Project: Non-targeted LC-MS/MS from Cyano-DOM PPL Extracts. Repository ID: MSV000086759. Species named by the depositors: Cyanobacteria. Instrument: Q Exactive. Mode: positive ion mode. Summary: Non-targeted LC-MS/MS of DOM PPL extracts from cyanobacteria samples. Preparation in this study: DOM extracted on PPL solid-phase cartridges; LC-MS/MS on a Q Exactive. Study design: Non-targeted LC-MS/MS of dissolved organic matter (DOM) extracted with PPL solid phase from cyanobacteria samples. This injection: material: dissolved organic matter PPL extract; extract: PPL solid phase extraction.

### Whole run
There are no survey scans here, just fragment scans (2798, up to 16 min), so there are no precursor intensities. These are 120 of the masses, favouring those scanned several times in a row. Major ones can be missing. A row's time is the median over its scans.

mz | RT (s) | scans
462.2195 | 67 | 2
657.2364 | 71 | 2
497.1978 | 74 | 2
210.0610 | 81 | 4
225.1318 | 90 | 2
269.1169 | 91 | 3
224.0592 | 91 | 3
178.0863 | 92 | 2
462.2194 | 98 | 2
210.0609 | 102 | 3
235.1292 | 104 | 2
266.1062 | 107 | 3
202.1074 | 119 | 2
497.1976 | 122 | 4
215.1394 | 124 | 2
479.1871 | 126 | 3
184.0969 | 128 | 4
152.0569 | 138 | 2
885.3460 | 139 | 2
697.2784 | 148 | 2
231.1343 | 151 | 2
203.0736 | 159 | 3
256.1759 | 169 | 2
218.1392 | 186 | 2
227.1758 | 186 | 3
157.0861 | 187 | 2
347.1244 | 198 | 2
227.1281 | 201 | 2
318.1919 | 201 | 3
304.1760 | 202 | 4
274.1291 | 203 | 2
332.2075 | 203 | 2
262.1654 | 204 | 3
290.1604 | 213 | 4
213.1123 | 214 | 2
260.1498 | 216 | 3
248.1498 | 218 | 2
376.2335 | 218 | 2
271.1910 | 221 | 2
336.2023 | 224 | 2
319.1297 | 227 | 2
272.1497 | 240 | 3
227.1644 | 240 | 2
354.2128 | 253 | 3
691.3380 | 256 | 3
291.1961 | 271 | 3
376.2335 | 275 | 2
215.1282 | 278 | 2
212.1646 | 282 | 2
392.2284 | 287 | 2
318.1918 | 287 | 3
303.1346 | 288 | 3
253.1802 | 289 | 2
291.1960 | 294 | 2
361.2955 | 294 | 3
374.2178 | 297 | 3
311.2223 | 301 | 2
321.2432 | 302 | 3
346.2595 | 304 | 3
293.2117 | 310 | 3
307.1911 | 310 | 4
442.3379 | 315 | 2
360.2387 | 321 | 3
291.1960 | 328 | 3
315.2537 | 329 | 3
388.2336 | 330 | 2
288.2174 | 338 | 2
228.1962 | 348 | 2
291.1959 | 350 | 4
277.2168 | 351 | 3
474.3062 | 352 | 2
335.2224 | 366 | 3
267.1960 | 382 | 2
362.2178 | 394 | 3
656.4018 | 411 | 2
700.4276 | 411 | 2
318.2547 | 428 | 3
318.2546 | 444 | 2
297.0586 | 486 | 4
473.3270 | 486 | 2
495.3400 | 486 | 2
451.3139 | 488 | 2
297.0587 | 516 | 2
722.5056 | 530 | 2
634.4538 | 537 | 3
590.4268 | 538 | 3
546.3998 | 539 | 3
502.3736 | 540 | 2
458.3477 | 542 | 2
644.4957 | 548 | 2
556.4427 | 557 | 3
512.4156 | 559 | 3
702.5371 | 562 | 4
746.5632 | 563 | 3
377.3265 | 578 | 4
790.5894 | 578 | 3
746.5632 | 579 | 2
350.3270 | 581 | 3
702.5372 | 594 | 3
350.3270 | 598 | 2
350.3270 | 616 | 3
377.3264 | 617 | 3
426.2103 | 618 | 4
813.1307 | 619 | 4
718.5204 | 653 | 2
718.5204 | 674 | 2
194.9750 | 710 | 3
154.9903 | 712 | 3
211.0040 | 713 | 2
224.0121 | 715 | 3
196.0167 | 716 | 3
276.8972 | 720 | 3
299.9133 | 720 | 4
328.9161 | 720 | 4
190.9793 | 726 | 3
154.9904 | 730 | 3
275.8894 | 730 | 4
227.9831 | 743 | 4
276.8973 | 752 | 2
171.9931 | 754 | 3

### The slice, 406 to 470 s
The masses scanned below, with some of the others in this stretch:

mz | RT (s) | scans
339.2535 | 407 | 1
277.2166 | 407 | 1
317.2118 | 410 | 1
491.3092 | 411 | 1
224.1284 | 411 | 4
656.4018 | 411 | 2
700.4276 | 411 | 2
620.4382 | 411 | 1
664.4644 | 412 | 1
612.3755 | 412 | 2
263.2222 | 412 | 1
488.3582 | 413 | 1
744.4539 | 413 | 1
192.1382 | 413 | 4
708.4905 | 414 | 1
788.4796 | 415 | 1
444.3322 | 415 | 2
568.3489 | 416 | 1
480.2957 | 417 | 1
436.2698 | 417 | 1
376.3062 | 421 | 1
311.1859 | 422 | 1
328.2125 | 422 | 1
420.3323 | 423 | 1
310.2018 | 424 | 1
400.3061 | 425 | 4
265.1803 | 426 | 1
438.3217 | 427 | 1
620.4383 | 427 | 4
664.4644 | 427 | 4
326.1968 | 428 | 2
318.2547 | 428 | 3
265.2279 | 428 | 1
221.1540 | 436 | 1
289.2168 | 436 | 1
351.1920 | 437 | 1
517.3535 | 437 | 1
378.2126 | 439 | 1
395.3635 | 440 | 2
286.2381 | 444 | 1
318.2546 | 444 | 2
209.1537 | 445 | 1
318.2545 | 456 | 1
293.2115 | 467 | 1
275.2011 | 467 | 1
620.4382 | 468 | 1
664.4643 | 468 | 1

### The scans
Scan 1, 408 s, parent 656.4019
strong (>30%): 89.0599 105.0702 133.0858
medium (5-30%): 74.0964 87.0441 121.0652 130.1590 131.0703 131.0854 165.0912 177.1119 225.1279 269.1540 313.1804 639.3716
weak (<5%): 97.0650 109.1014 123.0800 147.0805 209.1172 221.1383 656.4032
The ion is C34H58NO11+. (p = 0.98).
Annotated peaks:
m/z 87.0441 C4H7O2+
m/z 89.0599 C4H9O2+
m/z 105.0702 C8H9+
m/z 121.0652 C8H9O+
m/z 131.0703 C6H11O3+
m/z 131.0854 C10H11+
m/z 133.0858 C6H13O3+
m/z 165.0912 C10H13O2+
m/z 177.1119 C8H17O4+
m/z 225.1279 C16H17O+
m/z 269.1540 C18H21O2+
m/z 313.1804 C20H25O3+
m/z 639.3716 C34H55O11+
m/z 656.4032 C34H58NO11+ (precursor)

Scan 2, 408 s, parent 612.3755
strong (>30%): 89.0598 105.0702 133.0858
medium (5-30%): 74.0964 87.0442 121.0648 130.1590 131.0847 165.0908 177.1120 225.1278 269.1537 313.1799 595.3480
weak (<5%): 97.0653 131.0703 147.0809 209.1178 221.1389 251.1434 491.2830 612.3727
Tentative composition C32H54NO10+. (p = 0.80).
Annotated peaks:
m/z 87.0442 C4H7O2+
m/z 89.0598 C4H9O2+
m/z 105.0702 C8H9+
m/z 121.0648 C8H9O+
m/z 131.0703 C6H11O3+
m/z 131.0847 C10H11+
m/z 133.0858 C6H13O3+
m/z 165.0908 C10H13O2+
m/z 177.1120 C8H17O4+
m/z 225.1278 C16H17O+
m/z 269.1537 C18H21O2+
m/z 313.1799 C20H25O3+
m/z 595.3480 C32H51O10+
m/z 612.3727 C32H54NO10+ (precursor)

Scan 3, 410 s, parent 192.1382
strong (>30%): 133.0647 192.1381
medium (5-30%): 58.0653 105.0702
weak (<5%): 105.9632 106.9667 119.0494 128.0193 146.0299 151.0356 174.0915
The ion is C12H18NO+. (p = 0.91).
Annotated peaks:
m/z 58.0653 C3H8N+
m/z 105.0702 C8H9+
m/z 133.0647 C9H9O+
m/z 192.1381 C12H18NO+ (precursor)

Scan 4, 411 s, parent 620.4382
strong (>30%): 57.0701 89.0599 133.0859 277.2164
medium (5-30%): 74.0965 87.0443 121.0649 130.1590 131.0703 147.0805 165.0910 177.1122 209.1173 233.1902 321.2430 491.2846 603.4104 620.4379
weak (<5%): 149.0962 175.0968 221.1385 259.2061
The ion is C32H62NO10+. (p = 1.00).
Annotated peaks:
m/z 57.0701 C4H9+
m/z 87.0443 C4H7O2+
m/z 89.0599 C4H9O2+
m/z 121.0649 C8H9O+
m/z 131.0703 C6H11O3+
m/z 133.0859 C6H13O3+
m/z 147.0805 C10H11O+
m/z 149.0962 C10H13O+
m/z 165.0910 C10H13O2+
m/z 177.1122 C8H17O4+
m/z 209.1173 C12H17O3+
m/z 221.1385 C10H21O5+
m/z 233.1902 C16H25O+
m/z 277.2164 C18H29O2+
m/z 321.2430 C20H33O3+
m/z 491.2846 C24H43O10+
m/z 603.4104 C32H59O10+
m/z 620.4379 C32H62NO10+ (precursor)

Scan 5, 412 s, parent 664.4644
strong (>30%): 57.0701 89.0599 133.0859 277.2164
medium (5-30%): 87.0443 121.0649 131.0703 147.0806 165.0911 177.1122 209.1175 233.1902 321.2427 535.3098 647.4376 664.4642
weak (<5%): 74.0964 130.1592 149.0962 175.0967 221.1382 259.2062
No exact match. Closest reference: Nonoxynol-9, CCCCCCCCCc1ccc(OCCOCCOCCOCCOCCOCCOCCOCCOCCO)cc1 ([M+NH4]+ 634.4525), shifted by +30.0106 (+CH2O). So [M+NH4]+ of C34H62O11. The formula is firmer than the structure.
Annotated peaks:
m/z 57.0701 C4H9+
m/z 87.0443 C4H7O2+
m/z 89.0599 C4H9O2+
m/z 121.0649 C8H9O+
m/z 131.0703 C6H11O3+
m/z 133.0859 C6H13O3+
m/z 147.0806 C10H11O+
m/z 149.0962 C10H13O+
m/z 165.0911 C10H13O2+
m/z 175.0967 C8H15O4+
m/z 177.1122 C8H17O4+
m/z 209.1175 C12H17O3+
m/z 221.1382 C10H21O5+
m/z 277.2164 C18H29O2+
m/z 321.2427 C20H33O3+
m/z 647.4376 C34H63O11+
m/z 664.4642 C34H66NO11+ (precursor)

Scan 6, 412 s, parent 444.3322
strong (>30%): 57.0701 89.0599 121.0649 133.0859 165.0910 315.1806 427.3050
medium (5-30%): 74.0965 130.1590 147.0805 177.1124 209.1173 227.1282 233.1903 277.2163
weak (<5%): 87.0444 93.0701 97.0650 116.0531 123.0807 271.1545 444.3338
The ion is C24H46NO6+. (p = 1.00). Class: Benzene and substituted derivatives.
Annotated peaks:
m/z 57.0701 C4H9+
m/z 93.0701 C7H9+
m/z 121.0649 C8H9O+
m/z 147.0805 C10H11O+
m/z 165.0910 C10H13O2+
m/z 209.1173 C12H17O3+
m/z 227.1282 C12H19O4+
m/z 233.1903 C16H25O+
m/z 315.1806 C16H27O6+
m/z 427.3050 C24H43O6+
m/z 444.3338 C24H46NO6+ (precursor)

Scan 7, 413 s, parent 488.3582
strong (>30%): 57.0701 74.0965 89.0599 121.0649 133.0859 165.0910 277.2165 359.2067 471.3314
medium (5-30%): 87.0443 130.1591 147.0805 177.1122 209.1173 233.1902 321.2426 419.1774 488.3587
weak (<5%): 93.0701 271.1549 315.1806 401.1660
The ion is C26H50NO7+. (p = 1.00). Class: Benzene and substituted derivatives.
Annotated peaks:
m/z 57.0701 C4H9+
m/z 87.0443 C4H7O2+
m/z 93.0701 C7H9+
m/z 121.0649 C8H9O+
m/z 147.0805 C10H11O+
m/z 165.0910 C10H13O2+
m/z 209.1173 C12H17O3+
m/z 233.1902 C16H25O+
m/z 271.1549 C14H23O5+
m/z 359.2067 C18H31O7+
m/z 471.3314 C26H47O7+
m/z 488.3587 C26H50NO7+ (precursor)

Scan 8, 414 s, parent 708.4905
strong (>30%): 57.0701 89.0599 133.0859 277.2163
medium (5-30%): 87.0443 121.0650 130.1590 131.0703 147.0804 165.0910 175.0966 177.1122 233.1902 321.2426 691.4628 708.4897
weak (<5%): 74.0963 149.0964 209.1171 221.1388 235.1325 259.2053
The ion is C36H70NO12+. (p = 0.99). Class: Benzene and substituted derivatives.
Annotated peaks:
m/z 57.0701 C4H9+
m/z 87.0443 C4H7O2+
m/z 89.0599 C4H9O2+
m/z 121.0650 C8H9O+
m/z 131.0703 C6H11O3+
m/z 133.0859 C6H13O3+
m/z 147.0804 C10H11O+
m/z 165.0910 C10H13O2+
m/z 175.0966 C8H15O4+
m/z 177.1122 C8H17O4+
m/z 209.1171 C12H17O3+
m/z 221.1388 C10H21O5+
m/z 233.1902 C16H25O+
m/z 277.2163 C18H29O2+
m/z 321.2426 C20H33O3+
m/z 691.4628 C36H67O12+
m/z 708.4897 C36H70NO12+ (precursor)

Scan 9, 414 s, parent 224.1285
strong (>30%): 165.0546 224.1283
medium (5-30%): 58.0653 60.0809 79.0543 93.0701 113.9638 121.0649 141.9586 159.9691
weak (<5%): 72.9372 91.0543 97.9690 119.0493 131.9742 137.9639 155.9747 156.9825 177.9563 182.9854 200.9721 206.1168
The ion is C12H18NO3+. (p = 1.00).
Annotated peaks:
m/z 58.0653 C3H8N+
m/z 60.0809 C3H10N+
m/z 79.0543 C6H7+
m/z 91.0543 C7H7+
m/z 93.0701 C7H9+
m/z 119.0493 C8H7O+
m/z 121.0649 C8H9O+
m/z 165.0546 C9H9O3+
m/z 224.1283 C12H18NO3+ (precursor)

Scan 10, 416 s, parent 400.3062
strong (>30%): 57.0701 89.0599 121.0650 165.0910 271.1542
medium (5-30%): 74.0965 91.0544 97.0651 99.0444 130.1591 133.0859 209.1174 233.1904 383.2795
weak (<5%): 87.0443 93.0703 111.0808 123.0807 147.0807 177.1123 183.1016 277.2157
The ion is C22H42NO5+. (p = 1.00). Class: Benzene and substituted derivatives.
Annotated peaks:
m/z 57.0701 C4H9+
m/z 91.0544 C7H7+
m/z 97.0651 C6H9O+
m/z 99.0444 C5H7O2+
m/z 121.0650 C8H9O+
m/z 123.0807 C8H11O+
m/z 147.0807 C10H11O+
m/z 165.0910 C10H13O2+
m/z 209.1174 C12H17O3+
m/z 271.1542 C14H23O5+
m/z 383.2795 C22H39O5+

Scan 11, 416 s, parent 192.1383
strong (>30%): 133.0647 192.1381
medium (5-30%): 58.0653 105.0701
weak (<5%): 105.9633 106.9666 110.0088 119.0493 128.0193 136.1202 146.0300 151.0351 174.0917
The ion is C12H18NO+. (p = 0.91).
Annotated peaks:
m/z 58.0653 C3H8N+
m/z 105.0701 C8H9+
m/z 133.0647 C9H9O+
m/z 192.1381 C12H18NO+ (precursor)

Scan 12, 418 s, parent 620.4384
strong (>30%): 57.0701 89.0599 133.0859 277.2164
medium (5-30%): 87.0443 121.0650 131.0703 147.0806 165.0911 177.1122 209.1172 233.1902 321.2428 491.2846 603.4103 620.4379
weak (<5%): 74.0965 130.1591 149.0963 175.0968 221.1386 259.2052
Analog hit: Nonoxynol-9 | CCCCCCCCCc1ccc(OCCOCCOCCOCCOCCOCCOCCOCCOCCO)cc1 | [M+NH4]+ | delta -14.0157 | -CH2. Ion C32H62NO10+, neutral C32H58O10. Suggests one CH2 fewer (demethylated form or lower homolog). The formula is firmer than the structure.
Annotated peaks:
m/z 57.0701 C4H9+
m/z 87.0443 C4H7O2+
m/z 89.0599 C4H9O2+
m/z 121.0650 C8H9O+
m/z 131.0703 C6H11O3+
m/z 133.0859 C6H13O3+
m/z 147.0806 C10H11O+
m/z 149.0963 C10H13O+
m/z 165.0911 C10H13O2+
m/z 175.0968 C8H15O4+
m/z 177.1122 C8H17O4+
m/z 209.1172 C12H17O3+
m/z 221.1386 C10H21O5+
m/z 233.1902 C16H25O+
m/z 259.2052 C18H27O+
m/z 277.2164 C18H29O2+
m/z 321.2428 C20H33O3+
m/z 491.2846 C24H43O10+
m/z 603.4103 C32H59O10+
m/z 620.4379 C32H62NO10+ (precursor)

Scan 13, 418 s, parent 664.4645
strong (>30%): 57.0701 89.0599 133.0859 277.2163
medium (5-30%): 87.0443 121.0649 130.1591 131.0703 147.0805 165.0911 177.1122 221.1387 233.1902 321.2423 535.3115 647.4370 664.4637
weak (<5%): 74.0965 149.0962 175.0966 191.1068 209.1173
The ion is C34H66NO11+. (p = 1.00). Class: Benzene and substituted derivatives.
Annotated peaks:
m/z 57.0701 C4H9+
m/z 87.0443 C4H7O2+
m/z 89.0599 C4H9O2+
m/z 121.0649 C8H9O+
m/z 131.0703 C6H11O3+
m/z 133.0859 C6H13O3+
m/z 147.0805 C10H11O+
m/z 149.0962 C10H13O+
m/z 165.0911 C10H13O2+
m/z 175.0966 C8H15O4+
m/z 177.1122 C8H17O4+
m/z 209.1173 C12H17O3+
m/z 221.1387 C10H21O5+
m/z 233.1902 C16H25O+
m/z 277.2163 C18H29O2+
m/z 321.2423 C20H33O3+
m/z 535.3115 C26H47O11+
m/z 647.4370 C34H63O11+
m/z 664.4637 C34H66NO11+ (precursor)

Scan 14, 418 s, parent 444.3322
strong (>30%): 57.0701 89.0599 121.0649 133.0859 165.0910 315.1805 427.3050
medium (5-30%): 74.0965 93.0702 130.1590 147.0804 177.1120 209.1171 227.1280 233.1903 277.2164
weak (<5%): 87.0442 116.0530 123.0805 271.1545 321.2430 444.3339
The ion is C24H46NO6+. (p = 1.00). Class: Benzene and substituted derivatives.
Annotated peaks:
m/z 57.0701 C4H9+
m/z 93.0702 C7H9+
m/z 121.0649 C8H9O+
m/z 147.0804 C10H11O+
m/z 165.0910 C10H13O2+
m/z 209.1171 C12H17O3+
m/z 227.1280 C12H19O4+
m/z 233.1903 C16H25O+
m/z 315.1805 C16H27O6+
m/z 427.3050 C24H43O6+
m/z 444.3339 C24H46NO6+ (precursor)

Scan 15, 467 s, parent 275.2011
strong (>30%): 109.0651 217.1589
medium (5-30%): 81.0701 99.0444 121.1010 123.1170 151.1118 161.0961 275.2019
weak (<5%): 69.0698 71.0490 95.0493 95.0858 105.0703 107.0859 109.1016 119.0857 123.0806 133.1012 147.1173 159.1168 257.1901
The ion is C18H27O2+. (p = 0.99).
Annotated peaks:
m/z 81.0701 C6H9+
m/z 99.0444 C5H7O2+
m/z 109.0651 C7H9O+
m/z 121.1010 C9H13+
m/z 123.1170 C9H15+
m/z 147.1173 C11H15+
m/z 151.1118 C10H15O+
m/z 161.0961 C11H13O+
m/z 217.1589 C15H21O+
m/z 275.2019 C18H27O2+ (precursor)

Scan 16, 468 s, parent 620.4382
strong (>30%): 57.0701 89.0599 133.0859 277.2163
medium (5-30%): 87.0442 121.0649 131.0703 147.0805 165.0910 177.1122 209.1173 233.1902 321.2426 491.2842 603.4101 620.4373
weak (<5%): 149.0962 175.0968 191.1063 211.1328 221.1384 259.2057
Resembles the [M+NH4]+ spectrum of Nonoxynol-9 (CCCCCCCCCc1ccc(OCCOCCOCCOCCOCCOCCOCCOCCOCCO)cc1, m/z 634.4525); the precursor differs by -CH2. Ion C32H62NO10+, neutral C32H58O10. Likely change: one CH2 fewer (demethylated form or lower homolog). The formula is firmer than the structure.
Annotated peaks:
m/z 57.0701 C4H9+
m/z 87.0442 C4H7O2+
m/z 89.0599 C4H9O2+
m/z 121.0649 C8H9O+
m/z 131.0703 C6H11O3+
m/z 133.0859 C6H13O3+
m/z 147.0805 C10H11O+
m/z 149.0962 C10H13O+
m/z 165.0910 C10H13O2+
m/z 175.0968 C8H15O4+
m/z 177.1122 C8H17O4+
m/z 191.1063 C12H15O2+
m/z 209.1173 C12H17O3+
m/z 211.1328 C12H19O3+
m/z 221.1384 C10H21O5+
m/z 233.1902 C16H25O+
m/z 259.2057 C18H27O+
m/z 277.2163 C18H29O2+
m/z 321.2426 C20H33O3+
m/z 491.2842 C24H43O10+
m/z 603.4101 C32H59O10+
m/z 620.4373 C32H62NO10+ (precursor)

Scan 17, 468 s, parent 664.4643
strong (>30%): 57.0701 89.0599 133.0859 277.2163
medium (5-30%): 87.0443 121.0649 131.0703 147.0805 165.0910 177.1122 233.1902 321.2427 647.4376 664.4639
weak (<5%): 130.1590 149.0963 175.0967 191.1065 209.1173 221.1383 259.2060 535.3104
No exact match. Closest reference: Nonoxynol-9, CCCCCCCCCc1ccc(OCCOCCOCCOCCOCCOCCOCCOCCOCCO)cc1 ([M+NH4]+ 634.4525), shifted by +30.0106 (+CH2O). Likely C34H62O11, observed as [M+NH4]+. The link is tentative.
Annotated peaks:
m/z 57.0701 C4H9+
m/z 87.0443 C4H7O2+
m/z 89.0599 C4H9O2+
m/z 121.0649 C8H9O+
m/z 131.0703 C6H11O3+
m/z 133.0859 C6H13O3+
m/z 147.0805 C10H11O+
m/z 149.0963 C10H13O+
m/z 165.0910 C10H13O2+
m/z 175.0967 C8H15O4+
m/z 177.1122 C8H17O4+
m/z 191.1065 C12H15O2+
m/z 209.1173 C12H17O3+
m/z 221.1383 C10H21O5+
m/z 277.2163 C18H29O2+
m/z 321.2427 C20H33O3+
m/z 647.4376 C34H63O11+
m/z 664.4639 C34H66NO11+ (precursor)

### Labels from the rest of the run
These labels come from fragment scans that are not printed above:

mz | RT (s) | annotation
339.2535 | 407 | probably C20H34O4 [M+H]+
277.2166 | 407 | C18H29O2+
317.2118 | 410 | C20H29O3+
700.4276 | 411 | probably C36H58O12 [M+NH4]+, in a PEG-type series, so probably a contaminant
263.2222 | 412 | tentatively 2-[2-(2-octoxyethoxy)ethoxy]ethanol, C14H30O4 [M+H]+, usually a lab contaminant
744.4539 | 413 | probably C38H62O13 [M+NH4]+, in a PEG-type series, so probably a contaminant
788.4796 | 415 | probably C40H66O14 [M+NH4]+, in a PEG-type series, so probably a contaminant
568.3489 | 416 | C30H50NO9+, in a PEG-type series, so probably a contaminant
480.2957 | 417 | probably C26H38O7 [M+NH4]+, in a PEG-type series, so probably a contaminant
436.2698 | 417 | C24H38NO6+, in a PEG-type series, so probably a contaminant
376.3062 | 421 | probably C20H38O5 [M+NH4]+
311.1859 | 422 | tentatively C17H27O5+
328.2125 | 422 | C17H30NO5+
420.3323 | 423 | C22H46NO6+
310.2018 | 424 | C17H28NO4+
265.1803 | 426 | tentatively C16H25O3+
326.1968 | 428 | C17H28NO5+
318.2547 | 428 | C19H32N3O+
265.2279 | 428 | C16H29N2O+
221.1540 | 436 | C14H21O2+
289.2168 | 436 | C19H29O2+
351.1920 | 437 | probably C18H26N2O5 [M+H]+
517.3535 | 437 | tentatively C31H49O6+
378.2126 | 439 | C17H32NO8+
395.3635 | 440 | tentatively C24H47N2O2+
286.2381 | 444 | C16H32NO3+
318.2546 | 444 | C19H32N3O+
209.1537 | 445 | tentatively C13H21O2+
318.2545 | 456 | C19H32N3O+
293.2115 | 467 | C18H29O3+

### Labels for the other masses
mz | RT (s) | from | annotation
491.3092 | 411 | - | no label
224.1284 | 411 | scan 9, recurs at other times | C12H18NO3+ (perhaps background, or a peak's tail)
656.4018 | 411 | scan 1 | C34H58NO11+, in a PEG-type series, so probably a contaminant
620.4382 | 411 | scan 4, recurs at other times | C32H62NO10+ (perhaps background, or a peak's tail)
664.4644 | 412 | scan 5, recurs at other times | probably C34H62O11 [M+NH4]+ (perhaps background, or a peak's tail)
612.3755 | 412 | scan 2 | tentatively C32H54NO10+, in a PEG-type series, so probably a contaminant
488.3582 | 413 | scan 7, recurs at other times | C26H50NO7+ (perhaps background, or a peak's tail)
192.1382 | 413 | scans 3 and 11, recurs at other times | C12H18NO+ (perhaps background, or a peak's tail)
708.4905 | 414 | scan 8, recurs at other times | C36H70NO12+ (perhaps background, or a peak's tail)
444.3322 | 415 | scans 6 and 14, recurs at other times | C24H46NO6+ (perhaps background, or a peak's tail)
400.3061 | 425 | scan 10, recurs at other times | C22H42NO5+ (perhaps background, or a peak's tail)
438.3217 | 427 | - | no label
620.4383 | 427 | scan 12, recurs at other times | probably C32H58O10 [M+NH4]+ (perhaps background, or a peak's tail)
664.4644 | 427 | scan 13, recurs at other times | C34H66NO11+ (perhaps background, or a peak's tail)
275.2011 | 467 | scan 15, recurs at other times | C18H27O2+ (perhaps background, or a peak's tail)
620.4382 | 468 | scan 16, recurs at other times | probably C32H58O10 [M+NH4]+ (perhaps background, or a peak's tail)
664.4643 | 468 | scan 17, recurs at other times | probably C34H62O11 [M+NH4]+ (perhaps background, or a peak's tail)